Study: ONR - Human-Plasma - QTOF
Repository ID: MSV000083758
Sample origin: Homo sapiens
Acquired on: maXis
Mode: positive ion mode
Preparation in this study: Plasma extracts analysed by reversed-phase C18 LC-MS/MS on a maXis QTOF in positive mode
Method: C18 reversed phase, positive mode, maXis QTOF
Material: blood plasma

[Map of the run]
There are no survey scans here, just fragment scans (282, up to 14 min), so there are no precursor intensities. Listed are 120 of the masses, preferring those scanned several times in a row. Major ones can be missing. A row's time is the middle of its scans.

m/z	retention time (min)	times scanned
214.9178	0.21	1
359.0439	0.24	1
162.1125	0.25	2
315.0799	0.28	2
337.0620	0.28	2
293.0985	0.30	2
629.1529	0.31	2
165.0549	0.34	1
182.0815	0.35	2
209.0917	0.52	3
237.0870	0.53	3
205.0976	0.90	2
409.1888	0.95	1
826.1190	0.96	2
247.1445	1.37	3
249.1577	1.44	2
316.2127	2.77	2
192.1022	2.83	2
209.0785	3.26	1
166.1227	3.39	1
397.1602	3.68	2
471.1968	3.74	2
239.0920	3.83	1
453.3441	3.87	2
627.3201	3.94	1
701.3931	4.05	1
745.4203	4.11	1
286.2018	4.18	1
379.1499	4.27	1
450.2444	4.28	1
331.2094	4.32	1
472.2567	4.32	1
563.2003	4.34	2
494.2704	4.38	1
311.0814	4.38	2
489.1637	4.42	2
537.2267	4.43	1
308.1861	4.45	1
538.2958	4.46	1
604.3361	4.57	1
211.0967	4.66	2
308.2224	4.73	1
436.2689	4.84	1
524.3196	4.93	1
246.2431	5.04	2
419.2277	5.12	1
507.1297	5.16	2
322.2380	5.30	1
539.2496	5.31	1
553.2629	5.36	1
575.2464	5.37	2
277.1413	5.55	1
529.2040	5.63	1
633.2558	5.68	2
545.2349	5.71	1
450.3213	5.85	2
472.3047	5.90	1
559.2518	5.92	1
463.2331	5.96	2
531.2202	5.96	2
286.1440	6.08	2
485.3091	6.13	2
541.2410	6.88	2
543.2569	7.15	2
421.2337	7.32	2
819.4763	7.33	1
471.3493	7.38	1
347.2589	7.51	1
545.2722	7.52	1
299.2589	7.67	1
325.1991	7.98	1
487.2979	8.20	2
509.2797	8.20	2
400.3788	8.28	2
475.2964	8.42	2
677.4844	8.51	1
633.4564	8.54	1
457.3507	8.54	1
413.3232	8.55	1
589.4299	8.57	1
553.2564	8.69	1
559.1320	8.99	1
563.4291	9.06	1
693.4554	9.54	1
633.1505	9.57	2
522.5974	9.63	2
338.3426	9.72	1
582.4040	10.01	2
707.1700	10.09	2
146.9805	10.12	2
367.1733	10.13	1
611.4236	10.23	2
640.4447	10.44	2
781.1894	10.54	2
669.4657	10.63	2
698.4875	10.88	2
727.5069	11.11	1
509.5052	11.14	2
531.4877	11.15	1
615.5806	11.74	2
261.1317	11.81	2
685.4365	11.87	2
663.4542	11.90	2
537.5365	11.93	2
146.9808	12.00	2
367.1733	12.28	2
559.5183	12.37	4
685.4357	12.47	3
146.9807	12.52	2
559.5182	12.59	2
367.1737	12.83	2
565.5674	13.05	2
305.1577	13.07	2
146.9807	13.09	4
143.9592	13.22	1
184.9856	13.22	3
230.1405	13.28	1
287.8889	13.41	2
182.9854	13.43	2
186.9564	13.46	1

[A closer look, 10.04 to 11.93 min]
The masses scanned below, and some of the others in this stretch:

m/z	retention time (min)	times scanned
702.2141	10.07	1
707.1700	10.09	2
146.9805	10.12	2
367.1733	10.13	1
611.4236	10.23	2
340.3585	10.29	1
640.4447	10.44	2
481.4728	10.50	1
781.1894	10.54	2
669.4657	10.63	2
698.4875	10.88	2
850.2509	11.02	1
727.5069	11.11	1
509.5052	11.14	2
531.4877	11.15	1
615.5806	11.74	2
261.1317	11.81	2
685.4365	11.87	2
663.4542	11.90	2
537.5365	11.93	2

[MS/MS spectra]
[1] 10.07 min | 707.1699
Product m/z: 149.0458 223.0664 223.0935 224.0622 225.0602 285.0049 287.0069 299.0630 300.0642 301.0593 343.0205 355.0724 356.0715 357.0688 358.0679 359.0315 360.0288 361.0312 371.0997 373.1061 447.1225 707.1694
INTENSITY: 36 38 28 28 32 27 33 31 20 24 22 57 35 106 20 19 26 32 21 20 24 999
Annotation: Likely siloxane background ion. This scan alone may not settle the call.

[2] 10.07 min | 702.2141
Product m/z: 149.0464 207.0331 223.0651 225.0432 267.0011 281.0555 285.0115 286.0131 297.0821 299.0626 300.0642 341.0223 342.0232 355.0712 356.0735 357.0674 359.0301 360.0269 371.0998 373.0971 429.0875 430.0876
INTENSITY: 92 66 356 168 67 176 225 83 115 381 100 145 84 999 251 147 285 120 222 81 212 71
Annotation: Likely siloxane background ion.

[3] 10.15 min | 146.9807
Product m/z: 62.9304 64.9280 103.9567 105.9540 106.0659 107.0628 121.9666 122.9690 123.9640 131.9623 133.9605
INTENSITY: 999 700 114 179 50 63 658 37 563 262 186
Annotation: Likely inorganic or metal-containing ion.

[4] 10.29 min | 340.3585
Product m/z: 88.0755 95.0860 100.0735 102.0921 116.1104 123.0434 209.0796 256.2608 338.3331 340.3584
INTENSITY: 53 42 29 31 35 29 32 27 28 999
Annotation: Ion C22H46NO+, likely [M+H]+ of C22H45NO; structure open.

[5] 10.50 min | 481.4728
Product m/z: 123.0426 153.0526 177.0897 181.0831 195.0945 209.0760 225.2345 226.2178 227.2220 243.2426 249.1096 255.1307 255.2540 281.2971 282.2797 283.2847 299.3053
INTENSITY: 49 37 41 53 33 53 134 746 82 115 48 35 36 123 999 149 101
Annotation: Ranked ion formulas (unconfirmed): C30H61N2O2+, score 0.43.

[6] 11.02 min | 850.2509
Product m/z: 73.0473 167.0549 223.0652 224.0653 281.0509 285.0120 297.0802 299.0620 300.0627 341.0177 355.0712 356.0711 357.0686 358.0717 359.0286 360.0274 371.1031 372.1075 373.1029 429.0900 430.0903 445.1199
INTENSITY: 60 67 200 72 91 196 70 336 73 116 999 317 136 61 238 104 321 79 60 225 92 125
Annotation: Likely siloxane background ion.

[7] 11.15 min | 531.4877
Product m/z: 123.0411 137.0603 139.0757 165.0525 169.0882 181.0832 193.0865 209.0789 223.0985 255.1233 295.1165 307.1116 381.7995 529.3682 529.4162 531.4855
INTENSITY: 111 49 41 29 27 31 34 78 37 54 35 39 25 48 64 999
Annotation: The ion is C32H64N2NaO2+. This ion alone may not settle the call.

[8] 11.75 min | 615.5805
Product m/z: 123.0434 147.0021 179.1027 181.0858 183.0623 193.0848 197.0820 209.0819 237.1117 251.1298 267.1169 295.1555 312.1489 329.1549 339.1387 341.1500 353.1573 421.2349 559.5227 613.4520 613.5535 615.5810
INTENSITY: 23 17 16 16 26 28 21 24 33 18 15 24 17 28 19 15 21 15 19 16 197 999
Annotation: The ion is C38H76N2NaO2+. This ion alone may not settle the call.

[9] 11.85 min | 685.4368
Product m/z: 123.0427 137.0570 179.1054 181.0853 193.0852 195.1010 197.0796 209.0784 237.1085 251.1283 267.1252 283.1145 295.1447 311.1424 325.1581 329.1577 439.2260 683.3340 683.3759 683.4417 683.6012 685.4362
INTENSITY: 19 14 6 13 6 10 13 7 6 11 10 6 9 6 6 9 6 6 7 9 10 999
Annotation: The ion is C42H63NaO4P+. This ion alone may not settle the call.

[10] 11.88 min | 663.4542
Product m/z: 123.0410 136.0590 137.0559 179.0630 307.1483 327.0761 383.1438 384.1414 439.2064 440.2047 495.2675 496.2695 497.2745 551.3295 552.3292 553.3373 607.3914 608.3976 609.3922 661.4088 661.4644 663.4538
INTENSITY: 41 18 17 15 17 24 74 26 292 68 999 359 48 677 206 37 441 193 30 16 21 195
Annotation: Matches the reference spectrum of Tris(2,4-di-tert-butylphenyl)phosphate. Formula C42H63O4P, ion [M+H]+, structure CC(C)(C)c1ccc(OP(=O)(Oc2ccc(C(C)(C)C)cc2C(C)(C)C)Oc2ccc(C(C)(C)C)cc2C(C)(C)C)c(C(C)(C)C)c1.

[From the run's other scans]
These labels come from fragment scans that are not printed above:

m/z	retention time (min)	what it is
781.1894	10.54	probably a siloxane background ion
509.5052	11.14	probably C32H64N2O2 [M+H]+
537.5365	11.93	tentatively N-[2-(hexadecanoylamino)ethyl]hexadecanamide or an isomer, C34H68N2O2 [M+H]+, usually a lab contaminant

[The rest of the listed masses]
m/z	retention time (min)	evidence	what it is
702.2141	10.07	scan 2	probably a siloxane background ion
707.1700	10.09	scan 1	probably a siloxane background ion
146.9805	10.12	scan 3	probably an inorganic or metal-containing ion
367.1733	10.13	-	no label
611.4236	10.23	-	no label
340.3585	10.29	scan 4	probably C22H45NO [M+H]+
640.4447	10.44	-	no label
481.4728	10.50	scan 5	no label
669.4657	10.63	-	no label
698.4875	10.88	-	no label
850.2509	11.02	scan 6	probably a siloxane background ion
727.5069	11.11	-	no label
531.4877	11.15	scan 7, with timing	probably [M+Na]+ of the molecule that gives 509.5052 (C32H64N2O2)
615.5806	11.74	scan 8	probably C38H76N2NaO2+
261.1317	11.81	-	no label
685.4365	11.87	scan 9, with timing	probably [M+Na]+ of the molecule that gives 663.4542 (putatively Tris(2,4-di-tert-butylphenyl)phosphate), usually a lab contaminant
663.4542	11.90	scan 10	putatively Tris(2,4-di-tert-butylphenyl)phosphate, C42H63O4P [M+H]+, usually a lab contaminant

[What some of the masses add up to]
- At 11.14 min, 2 masses probably come from one molecule, C32H64N2O2: 509.5052 [M+H]+ and 531.4877 [M+Na]+.
- At 11.90 min, 2 masses probably come from one molecule, putatively Tris(2,4-di-tert-butylphenyl)phosphate (C42H63O4P), usually a lab contaminant: 663.4542 [M+H]+ and 685.4365 [M+Na]+.